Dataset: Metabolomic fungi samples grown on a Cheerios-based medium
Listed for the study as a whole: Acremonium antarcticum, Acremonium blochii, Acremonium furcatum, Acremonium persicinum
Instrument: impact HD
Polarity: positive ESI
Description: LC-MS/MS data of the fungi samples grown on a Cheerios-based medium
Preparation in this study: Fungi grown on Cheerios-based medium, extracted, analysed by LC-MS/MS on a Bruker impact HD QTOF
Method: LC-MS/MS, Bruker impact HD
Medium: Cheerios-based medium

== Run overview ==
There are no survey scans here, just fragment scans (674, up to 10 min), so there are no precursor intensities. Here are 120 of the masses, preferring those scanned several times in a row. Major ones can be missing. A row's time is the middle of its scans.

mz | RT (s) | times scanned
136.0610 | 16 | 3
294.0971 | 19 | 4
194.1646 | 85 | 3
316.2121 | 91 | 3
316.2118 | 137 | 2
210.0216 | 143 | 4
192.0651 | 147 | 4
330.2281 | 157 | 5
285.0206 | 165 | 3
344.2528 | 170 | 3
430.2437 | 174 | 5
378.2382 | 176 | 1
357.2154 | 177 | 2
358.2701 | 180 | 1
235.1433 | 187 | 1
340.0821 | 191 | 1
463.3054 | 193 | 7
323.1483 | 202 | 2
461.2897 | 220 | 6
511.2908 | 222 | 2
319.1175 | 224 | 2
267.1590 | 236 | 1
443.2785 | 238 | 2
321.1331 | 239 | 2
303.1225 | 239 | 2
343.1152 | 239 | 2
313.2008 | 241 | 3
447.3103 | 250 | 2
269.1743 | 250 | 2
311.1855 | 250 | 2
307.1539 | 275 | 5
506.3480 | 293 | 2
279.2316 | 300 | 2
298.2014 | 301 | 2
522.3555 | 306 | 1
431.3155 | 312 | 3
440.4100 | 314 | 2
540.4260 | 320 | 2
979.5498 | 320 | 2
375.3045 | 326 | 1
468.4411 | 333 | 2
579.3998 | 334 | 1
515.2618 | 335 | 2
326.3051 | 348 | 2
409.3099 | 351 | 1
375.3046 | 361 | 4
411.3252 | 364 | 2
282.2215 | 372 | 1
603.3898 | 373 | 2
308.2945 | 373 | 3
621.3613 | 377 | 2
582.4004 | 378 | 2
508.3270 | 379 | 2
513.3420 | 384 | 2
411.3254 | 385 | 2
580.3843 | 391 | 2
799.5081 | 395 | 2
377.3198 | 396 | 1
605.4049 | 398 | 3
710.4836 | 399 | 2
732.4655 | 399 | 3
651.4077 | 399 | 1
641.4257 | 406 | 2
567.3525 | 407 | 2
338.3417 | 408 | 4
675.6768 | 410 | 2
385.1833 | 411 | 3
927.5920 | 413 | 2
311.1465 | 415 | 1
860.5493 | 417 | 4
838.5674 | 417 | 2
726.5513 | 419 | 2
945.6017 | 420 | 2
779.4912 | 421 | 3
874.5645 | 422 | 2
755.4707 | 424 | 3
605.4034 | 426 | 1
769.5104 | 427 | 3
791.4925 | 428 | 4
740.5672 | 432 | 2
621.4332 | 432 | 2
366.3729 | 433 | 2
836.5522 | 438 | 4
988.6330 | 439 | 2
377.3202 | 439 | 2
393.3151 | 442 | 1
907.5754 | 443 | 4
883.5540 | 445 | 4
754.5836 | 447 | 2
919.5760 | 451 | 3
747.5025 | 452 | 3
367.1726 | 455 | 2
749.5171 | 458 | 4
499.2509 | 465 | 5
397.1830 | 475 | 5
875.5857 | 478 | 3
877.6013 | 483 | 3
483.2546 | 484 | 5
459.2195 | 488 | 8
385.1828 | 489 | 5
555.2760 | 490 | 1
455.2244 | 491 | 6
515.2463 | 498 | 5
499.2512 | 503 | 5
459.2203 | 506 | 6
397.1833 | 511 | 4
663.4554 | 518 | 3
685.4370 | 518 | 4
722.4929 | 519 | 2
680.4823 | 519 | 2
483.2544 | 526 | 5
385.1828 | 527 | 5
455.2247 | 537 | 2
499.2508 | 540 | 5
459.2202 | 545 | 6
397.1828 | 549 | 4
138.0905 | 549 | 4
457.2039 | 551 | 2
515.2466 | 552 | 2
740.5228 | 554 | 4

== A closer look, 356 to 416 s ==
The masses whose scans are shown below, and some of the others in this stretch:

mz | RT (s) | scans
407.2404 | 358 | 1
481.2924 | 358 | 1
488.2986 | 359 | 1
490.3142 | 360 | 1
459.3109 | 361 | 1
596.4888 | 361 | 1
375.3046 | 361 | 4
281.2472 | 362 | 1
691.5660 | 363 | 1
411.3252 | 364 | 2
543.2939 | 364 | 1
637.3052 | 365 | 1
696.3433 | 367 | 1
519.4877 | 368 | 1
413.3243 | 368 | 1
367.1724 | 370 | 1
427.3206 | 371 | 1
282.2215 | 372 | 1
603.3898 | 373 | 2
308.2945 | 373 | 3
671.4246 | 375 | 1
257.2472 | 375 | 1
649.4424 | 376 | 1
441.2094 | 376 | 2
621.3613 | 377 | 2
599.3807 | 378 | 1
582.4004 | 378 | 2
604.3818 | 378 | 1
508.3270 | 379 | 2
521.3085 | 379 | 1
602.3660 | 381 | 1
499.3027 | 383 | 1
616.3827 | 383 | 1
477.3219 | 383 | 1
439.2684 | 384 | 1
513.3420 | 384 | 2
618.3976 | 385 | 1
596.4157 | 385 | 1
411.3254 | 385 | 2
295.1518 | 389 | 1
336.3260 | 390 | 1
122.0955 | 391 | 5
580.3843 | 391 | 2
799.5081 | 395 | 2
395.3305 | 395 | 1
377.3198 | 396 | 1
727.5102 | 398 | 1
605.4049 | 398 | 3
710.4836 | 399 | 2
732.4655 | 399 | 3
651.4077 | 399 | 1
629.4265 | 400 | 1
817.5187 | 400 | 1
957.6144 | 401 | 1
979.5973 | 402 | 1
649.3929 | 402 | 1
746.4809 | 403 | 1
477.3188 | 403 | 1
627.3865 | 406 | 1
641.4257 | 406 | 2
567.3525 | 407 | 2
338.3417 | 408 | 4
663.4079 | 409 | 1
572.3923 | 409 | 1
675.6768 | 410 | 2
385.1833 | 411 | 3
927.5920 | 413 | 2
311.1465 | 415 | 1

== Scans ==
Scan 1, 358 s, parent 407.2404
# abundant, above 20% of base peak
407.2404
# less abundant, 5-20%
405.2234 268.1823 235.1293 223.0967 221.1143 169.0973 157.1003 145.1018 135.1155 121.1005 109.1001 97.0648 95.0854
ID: Ion formula probably C21H36NaO6+. This scan alone may not settle the call.
Annotated peaks:
95.0854 C7H11+
97.0648 C6H9O+
109.1001 C8H13+
121.1005 C9H13+
135.1155 C10H15+
157.1003 C12H13+
221.1143 C11H18NaO3+
235.1293 C12H20NaO3+
268.1823 C19H24O+•
407.2404 C21H36NaO6+ precursor

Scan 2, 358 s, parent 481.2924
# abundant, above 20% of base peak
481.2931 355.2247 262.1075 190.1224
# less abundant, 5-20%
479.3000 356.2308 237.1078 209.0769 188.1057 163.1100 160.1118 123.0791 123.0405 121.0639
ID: Ion formula probably C28H42NaO5+. This scan alone may not settle the call.

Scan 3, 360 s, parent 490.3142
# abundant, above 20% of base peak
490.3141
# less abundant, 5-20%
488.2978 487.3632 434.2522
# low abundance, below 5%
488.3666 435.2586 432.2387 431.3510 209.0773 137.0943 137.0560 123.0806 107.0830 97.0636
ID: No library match. Formula: undetermined.

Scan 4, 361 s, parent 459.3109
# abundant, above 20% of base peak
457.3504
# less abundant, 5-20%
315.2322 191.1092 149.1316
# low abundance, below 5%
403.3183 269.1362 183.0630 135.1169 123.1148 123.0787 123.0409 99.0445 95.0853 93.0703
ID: Ion formula probably C28H43O5+. This scan alone may not settle the call. Some main peaks are unassigned, so the spectrum may be mixed.

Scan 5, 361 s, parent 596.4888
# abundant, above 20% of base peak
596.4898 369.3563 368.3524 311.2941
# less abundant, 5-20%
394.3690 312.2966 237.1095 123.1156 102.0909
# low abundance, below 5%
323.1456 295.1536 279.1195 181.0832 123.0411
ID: Composition C35H66NO6+; not identified further. This scan alone may not settle the call.
Annotated peaks:
102.0909 C5H12NO+
123.1156 C9H15+
311.2941 C20H39O2+
368.3524 C23H46NO2+
596.4898 C35H66NO6+ precursor

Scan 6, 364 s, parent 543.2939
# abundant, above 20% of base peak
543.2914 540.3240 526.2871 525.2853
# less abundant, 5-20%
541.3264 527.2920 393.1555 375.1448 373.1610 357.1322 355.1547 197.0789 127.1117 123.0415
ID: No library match. Formula: undetermined. Fragments with one fitting formula: 127.1117 C8H15O+.

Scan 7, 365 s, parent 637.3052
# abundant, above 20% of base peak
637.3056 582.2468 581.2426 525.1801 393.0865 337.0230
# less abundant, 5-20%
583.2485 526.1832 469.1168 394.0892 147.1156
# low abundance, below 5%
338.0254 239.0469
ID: Ion formula probably C33H51O8P2+.
Possible structures for C33H50O8P2 [M+H]+ (probability):
CC(C)(C)c1ccc(OP2(=O)OCC3(CO2)COP(=O)(Oc2ccc(C(C)(C)C)cc2C(C)(C)C)OC3)c(C(C)(C)C)c1 0.47
something else 0.53
Annotated peaks:
147.1156 C11H15+
393.0865 C15H23O8P2+
469.1168 C21H27O8P2+
525.1801 C25H35O8P2+
581.2426 C29H43O8P2+ (C4H8 lost)
637.3056 C33H51O8P2+ precursor

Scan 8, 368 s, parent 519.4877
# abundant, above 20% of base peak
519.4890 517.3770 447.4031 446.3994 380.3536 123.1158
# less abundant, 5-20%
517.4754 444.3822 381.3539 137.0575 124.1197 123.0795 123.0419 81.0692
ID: Likely formula C33H62N2O2 ([M+H]+, ion C33H63N2O2+). This scan alone may not settle the call.
Possible structures for C33H62N2O2 [M+H]+ (probability):
CCCCCCCCCCCCCCCCCCCCC1CC(=O)N(C2CC(C)(C)NC(C)(C)C2)C1=O (in silico) 0.13
something else 0.87
Annotated peaks:
81.0692 C6H9+
123.1158 C9H15+
446.3994 C29H52NO2+ (C4H11N lost)
519.4890 C33H63N2O2+ precursor

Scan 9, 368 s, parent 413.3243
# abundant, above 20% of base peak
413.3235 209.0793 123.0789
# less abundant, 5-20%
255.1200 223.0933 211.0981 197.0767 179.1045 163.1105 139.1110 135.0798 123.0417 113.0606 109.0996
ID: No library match. Formula: undetermined.

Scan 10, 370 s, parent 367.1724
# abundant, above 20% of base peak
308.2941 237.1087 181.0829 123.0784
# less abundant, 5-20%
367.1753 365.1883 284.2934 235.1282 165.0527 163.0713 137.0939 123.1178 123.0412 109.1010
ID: Ion formula probably C17H28NaO7+. This scan alone may not settle the call.
Annotated peaks:
109.1010 C8H13+
137.0939 C7H14NaO+
163.0713 C8H12NaO2+
181.0829 C8H14NaO3+
235.1282 C12H20NaO3+
237.1087 C11H18NaO4+
367.1753 C17H28NaO7+ precursor

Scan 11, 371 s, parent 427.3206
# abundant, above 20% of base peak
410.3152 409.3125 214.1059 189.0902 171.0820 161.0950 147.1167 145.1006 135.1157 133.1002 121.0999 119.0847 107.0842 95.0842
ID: Composition C28H43O3+; not identified further.
Annotated peaks:
95.0842 C7H11+
107.0842 C8H11+
119.0847 C9H11+
121.0999 C9H13+
133.1002 C10H13+
135.1157 C10H15+
145.1006 C11H13+
147.1167 C11H15+
161.0950 C11H13O+
189.0902 C12H13O2+

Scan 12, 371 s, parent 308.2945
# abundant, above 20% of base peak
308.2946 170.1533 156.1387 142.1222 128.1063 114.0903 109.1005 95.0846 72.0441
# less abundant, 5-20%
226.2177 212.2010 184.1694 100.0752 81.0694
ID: Tentatively the lipid FA 18:2 amide of dimethylamine (C20H37NO, [M+H]+).
Annotated peaks:
72.0441 C3H6NO+
81.0694 C6H9+
95.0846 C7H11+
100.0752 C5H10NO+
109.1005 C8H13+
114.0903 C6H12NO+
128.1063 C7H14NO+
142.1222 C8H16NO+
170.1533 C10H20NO+
184.1694 C11H22NO+
212.2010 C13H26NO+ (C7H12 lost)
308.2946 C20H38NO+ precursor

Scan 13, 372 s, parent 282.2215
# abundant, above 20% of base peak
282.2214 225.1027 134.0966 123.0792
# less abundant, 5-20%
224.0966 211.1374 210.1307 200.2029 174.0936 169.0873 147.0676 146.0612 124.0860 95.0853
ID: Likely formula C20H27N ([M+H]+, ion C20H28N+).

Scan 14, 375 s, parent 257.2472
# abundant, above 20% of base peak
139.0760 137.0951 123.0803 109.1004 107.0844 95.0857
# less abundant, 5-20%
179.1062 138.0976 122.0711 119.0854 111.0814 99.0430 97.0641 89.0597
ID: Likely formula C16H32O2 ([M+H]+, ion C16H33O2+).

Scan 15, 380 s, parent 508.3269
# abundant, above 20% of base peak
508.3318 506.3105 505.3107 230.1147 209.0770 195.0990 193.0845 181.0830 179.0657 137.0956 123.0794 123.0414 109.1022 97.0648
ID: Ion formula probably C28H46NO7+.

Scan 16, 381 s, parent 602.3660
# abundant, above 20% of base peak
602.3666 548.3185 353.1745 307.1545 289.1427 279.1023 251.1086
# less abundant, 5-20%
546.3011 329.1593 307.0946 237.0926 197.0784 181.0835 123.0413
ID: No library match. Formula: undetermined. Neutral losses: C4H8 to 546.3011.

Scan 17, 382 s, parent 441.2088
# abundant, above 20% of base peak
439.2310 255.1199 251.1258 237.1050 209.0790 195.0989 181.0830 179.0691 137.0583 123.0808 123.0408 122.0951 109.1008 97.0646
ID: Likely formula C20H34O9 ([M+Na]+, ion C20H34NaO9+). This scan alone may not settle the call.
Annotated peaks:
97.0646 C6H9O+
109.1008 C8H13+
137.0583 C8H9O2+
179.0691 C10H11O3+
181.0830 C8H14NaO3+
195.0989 C9H16NaO3+
251.1258 C14H19O4+
255.1199 C11H20NaO5+

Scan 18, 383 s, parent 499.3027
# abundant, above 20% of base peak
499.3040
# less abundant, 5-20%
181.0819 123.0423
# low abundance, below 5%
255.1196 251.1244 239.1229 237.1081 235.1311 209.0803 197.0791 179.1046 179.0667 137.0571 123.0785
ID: Likely formula C28H44O6 ([M+Na]+, ion C28H44NaO6+). This ion alone may not settle the call.
Annotated peaks:
137.0571 C6H10NaO2+
179.0667 C8H12NaO3+
181.0819 C8H14NaO3+
197.0791 C10H13O4+
235.1311 C14H19O3+
237.1081 C11H18NaO4+
251.1244 C12H20NaO4+
255.1196 C11H20NaO5+
499.3040 C28H44NaO6+ precursor

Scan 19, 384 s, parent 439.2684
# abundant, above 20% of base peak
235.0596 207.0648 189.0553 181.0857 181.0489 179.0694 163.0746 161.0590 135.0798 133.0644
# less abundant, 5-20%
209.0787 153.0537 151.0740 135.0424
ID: Likely formula C24H38O7 ([M+H]+, ion C24H39O7+).
Annotated peaks:
133.0644 C9H9O+
135.0798 C9H11O+
151.0740 C9H11O2+
153.0537 C8H9O3+
161.0590 C10H9O2+
163.0746 C10H11O2+
179.0694 C10H11O3+
181.0489 C9H9O4+
181.0857 C10H13O3+
207.0648 C11H11O4+
235.0596 C12H11O5+

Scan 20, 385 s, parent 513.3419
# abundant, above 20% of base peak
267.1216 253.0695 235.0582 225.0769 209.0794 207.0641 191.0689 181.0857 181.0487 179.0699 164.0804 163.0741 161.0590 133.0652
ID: Likely formula C28H48O8 ([M+H]+, ion C28H49O8+).
Annotated peaks:
133.0652 C9H9O+
161.0590 C10H9O2+
163.0741 C10H11O2+
179.0699 C10H11O3+
181.0487 C9H9O4+
181.0857 C10H13O3+
191.0689 C11H11O3+
207.0641 C11H11O4+
235.0582 C12H11O5+
253.0695 C12H13O6+
267.1216 C14H19O5+

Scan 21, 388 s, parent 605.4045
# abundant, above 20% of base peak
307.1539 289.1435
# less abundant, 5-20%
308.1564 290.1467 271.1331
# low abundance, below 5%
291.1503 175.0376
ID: Ion formula probably C35H57O8+.
Annotated peaks:
175.0376 C10H7O3+
271.1331 C17H19O3+
289.1435 C17H21O4+
307.1539 C17H23O5+

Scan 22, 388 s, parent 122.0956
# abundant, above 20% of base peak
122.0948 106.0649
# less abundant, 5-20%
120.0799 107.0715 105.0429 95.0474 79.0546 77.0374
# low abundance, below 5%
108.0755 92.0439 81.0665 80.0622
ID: Ion formula probably C8H12N+. This scan alone may not settle the call.
Possible structures for C8H11N [M+H]+ (probability):
2,4,6-Trimethylpyridine, Cc1cc(C)nc(C)c1 0.21
something else 0.79
Annotated peaks:
77.0374 C6H5+ (C2H7N lost)
79.0546 C6H7+ (C2H5N lost)
106.0649 C7H8N+ (CH4 lost)
107.0715 C7H9N+•
122.0948 C8H12N+ precursor

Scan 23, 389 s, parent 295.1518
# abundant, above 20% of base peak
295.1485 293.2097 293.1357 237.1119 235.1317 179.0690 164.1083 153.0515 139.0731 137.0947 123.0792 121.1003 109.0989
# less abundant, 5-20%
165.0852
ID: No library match. Formula: undetermined. Fragments with one fitting formula: 121.1003 C9H13+.

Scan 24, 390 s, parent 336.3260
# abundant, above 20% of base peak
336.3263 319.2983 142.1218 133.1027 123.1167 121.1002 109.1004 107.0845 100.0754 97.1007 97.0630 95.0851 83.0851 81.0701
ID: Likely formula C22H41NO ([M+H]+, ion C22H42NO+).
Annotated peaks:
81.0701 C6H9+
83.0851 C6H11+
95.0851 C7H11+
97.1007 C7H13+
100.0754 C5H10NO+
107.0845 C8H11+
109.1004 C8H13+
121.1002 C9H13+
123.1167 C9H15+
142.1218 C8H16NO+
319.2983 C22H39O+ (NH3 lost)
336.3263 C22H42NO+ precursor

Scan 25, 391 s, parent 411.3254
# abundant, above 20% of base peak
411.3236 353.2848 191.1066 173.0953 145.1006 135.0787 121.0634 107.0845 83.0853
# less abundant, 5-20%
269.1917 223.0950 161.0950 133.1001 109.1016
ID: Ion formula probably C28H43O2+.
Possible structures for C28H42O2 [M+H]+ (probability):
CC(C)C(C)C=CC(C)C1CCC2C3=C(CCC21C)C1(C)CCC(O)CC1=CC3=O 0.14
C=C(CCC(C)(O)C1CCC2C3CCC4=CC(=O)C=CC4(C)C3CCC21C)C(C)C 0.07
something else 0.79
Annotated peaks:
83.0853 C6H11+
107.0845 C8H11+
109.1016 C8H13+
121.0634 C8H9O+
133.1001 C10H13+
145.1006 C11H13+
161.0950 C11H13O+
173.0953 C12H13O+
191.1066 C12H15O2+
411.3236 C28H43O2+ precursor

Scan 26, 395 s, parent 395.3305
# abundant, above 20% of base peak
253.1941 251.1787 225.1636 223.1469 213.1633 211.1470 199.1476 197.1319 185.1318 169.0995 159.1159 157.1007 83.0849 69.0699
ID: Composition C28H43O+; not identified further.
Possible structures (probability):
Cerevisterol, CC(C)C(C)C=CC(C)C1CCC2C3=CC(O)C4(O)CC(O)CCC4(C)C3CCC21C as [M+H-2H2O]+ 0.16
ergosta-5,7,22,24(28)-tetraen-3beta-ol, C=C(C=CC(C)C1CCC2C3=CC=C4CC(O)CCC4(C)C3CCC21C)C(C)C as [M+H]+ 0.14
2beta,3beta,12alpha-trihydroxyergosta-7,22-diene, CC(C)C(C)C=CC(C)C1CCC2C3=CCC4CC(O)C(O)CC4(C)C3CC(O)C21C as [M+H-2H2O]+ 0.06
something else 0.64
Annotated peaks:
69.0699 C5H9+
83.0849 C6H11+
157.1007 C12H13+
159.1159 C12H15+
169.0995 C13H13+
185.1318 C14H17+
197.1319 C15H17+
199.1476 C15H19+
211.1470 C16H19+
213.1633 C16H21+
223.1469 C17H19+
225.1636 C17H21+
251.1787 C19H23+
253.1941 C19H25+

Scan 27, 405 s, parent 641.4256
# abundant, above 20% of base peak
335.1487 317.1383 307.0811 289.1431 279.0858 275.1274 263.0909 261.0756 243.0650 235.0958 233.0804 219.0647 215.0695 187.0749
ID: Ion formula probably C35H61O10+. This ion alone may not settle the call.
Annotated peaks:
187.0749 C12H11O2+
215.0695 C13H11O3+
219.0647 C12H11O4+
233.0804 C13H13O4+
235.0958 C13H15O4+
243.0650 C14H11O4+
261.0756 C14H13O5+
263.0909 C14H15O5+
275.1274 C16H19O4+
279.0858 C14H15O6+
289.1431 C17H21O4+
307.0811 C15H15O7+
317.1383 C18H21O5+
335.1487 C18H23O6+

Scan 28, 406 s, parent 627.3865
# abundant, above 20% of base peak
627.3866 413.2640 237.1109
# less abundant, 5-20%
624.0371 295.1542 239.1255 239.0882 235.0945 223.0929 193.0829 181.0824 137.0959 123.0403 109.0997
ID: Ion formula probably C35H56NaO8+.
Annotated peaks:
109.0997 C8H13+
137.0959 C9H13O+
181.0824 C8H14NaO3+
193.0829 C9H14NaO3+
223.0929 C10H16NaO4+
235.0945 C13H15O4+
237.1109 C13H17O4+
239.0882 C10H16NaO5+
295.1542 C16H23O5+
413.2640 C24H38NaO4+
627.3866 C35H56NaO8+ precursor

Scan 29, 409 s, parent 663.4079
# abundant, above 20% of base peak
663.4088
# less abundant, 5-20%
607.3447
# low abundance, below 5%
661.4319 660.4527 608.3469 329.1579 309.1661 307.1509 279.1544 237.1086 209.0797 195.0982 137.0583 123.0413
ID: Likely formula C35H60O10 ([M+Na]+, ion C35H60NaO10+). This scan alone may not settle the call.
Annotated peaks:
137.0583 C8H9O2+
195.0982 C9H16NaO3+
237.1086 C11H18NaO4+
279.1544 C14H24NaO4+
307.1509 C15H24NaO5+
309.1661 C15H26NaO5+
329.1579 C16H25O7+
607.3447 C31H52NaO10+ (C4H8 lost)
663.4088 C35H60NaO10+ precursor

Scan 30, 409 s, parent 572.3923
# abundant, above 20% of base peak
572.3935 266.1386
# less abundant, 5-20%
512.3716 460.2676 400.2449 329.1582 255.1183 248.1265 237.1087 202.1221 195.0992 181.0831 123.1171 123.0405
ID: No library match. Formula: undetermined. Neutral losses: C2H4O2 to 512.3716. Fragments with one fitting formula: 123.1171 C9H15+.

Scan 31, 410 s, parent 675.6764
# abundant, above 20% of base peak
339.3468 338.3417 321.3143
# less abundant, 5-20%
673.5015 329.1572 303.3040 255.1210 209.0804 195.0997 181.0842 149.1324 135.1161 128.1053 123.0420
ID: Composition C44H87N2O2+; not identified further.
Annotated peaks:
135.1161 C10H15+
149.1324 C11H17+
303.3040 C22H39+
321.3143 C22H41O+
338.3417 C22H44NO+

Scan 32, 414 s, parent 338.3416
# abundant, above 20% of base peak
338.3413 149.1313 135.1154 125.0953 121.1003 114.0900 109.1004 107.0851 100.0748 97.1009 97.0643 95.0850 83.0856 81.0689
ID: Composition C22H44NO+; not identified further. Class: Fatty Acyls.
Annotated peaks:
81.0689 C6H9+
83.0856 C6H11+
95.0850 C7H11+
97.0643 C6H9O+
97.1009 C7H13+
100.0748 C5H10NO+
107.0851 C8H11+
109.1004 C8H13+
114.0900 C6H12NO+
121.1003 C9H13+
125.0953 C8H13O+
135.1154 C10H15+
149.1313 C11H17+
338.3413 C22H44NO+ precursor

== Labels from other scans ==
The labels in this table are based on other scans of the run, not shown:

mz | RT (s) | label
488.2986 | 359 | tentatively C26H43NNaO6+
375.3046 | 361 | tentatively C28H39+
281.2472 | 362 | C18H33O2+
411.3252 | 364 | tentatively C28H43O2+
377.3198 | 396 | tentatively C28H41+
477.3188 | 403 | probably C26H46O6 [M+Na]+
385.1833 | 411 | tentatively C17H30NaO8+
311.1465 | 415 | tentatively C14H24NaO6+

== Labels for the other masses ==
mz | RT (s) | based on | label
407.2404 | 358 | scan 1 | tentatively C21H36NaO6+
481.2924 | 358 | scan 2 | tentatively C28H42NaO5+
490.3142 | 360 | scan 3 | unknown
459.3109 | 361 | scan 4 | tentatively C28H43O5+ (the spectrum may be mixed)
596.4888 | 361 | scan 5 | probably C35H66NO6+
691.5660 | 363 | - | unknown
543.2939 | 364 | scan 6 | unknown
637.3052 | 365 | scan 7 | tentatively C33H51O8P2+
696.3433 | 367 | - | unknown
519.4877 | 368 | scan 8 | probably C33H62N2O2 [M+H]+
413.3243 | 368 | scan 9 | unknown
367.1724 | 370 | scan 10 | tentatively C17H28NaO7+
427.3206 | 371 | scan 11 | C28H43O3+
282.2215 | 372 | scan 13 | probably C20H27N [M+H]+
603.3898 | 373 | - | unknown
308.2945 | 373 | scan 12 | tentatively FA 18:2 amide of dimethylamine, C20H37NO [M+H]+
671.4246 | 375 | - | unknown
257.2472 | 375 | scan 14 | probably C16H32O2 [M+H]+
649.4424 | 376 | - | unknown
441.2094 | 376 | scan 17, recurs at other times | probably C20H34O9 [M+Na]+ (perhaps background, or a peak's tail)
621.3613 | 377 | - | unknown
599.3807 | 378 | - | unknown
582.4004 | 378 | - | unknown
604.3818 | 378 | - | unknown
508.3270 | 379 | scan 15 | tentatively C28H46NO7+
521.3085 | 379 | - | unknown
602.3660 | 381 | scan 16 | unknown
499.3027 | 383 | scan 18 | probably C28H44O6 [M+Na]+
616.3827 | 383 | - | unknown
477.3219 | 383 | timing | probably [M+H]+ of the molecule that gives 499.3027 (C28H44O6)
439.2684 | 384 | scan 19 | probably C24H38O7 [M+H]+
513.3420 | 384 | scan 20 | probably C28H48O8 [M+H]+
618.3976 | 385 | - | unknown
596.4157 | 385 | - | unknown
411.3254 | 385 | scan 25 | tentatively C28H43O2+
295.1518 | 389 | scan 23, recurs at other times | unknown (perhaps background, or a peak's tail)
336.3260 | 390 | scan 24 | probably C22H41NO [M+H]+
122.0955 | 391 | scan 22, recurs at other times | tentatively C8H12N+ (perhaps background, or a peak's tail)
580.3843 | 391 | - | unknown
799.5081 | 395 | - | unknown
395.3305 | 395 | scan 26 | C28H43O+
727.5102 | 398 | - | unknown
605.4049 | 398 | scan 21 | tentatively C35H57O8+
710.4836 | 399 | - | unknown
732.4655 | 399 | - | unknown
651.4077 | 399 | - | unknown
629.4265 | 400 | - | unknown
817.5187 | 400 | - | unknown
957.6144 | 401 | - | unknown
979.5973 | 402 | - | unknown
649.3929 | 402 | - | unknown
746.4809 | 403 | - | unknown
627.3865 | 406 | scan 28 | tentatively C35H56NaO8+
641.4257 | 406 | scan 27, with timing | probably [M+H]+ of the molecule that gives 663.4079 (C35H60O10)
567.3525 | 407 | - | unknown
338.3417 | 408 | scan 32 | C22H44NO+
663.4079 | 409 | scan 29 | probably C35H60O10 [M+Na]+
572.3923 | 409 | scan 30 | unknown
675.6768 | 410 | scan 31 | C44H87N2O2+
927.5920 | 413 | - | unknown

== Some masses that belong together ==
- At 383 s, 2 masses probably come from one molecule, C28H44O6: 499.3027 [M+Na]+ and 477.3219 [M+H]+.
- At 409 s, 2 masses probably come from one molecule, C35H60O10: 663.4079 [M+Na]+ and 641.4257 [M+H]+.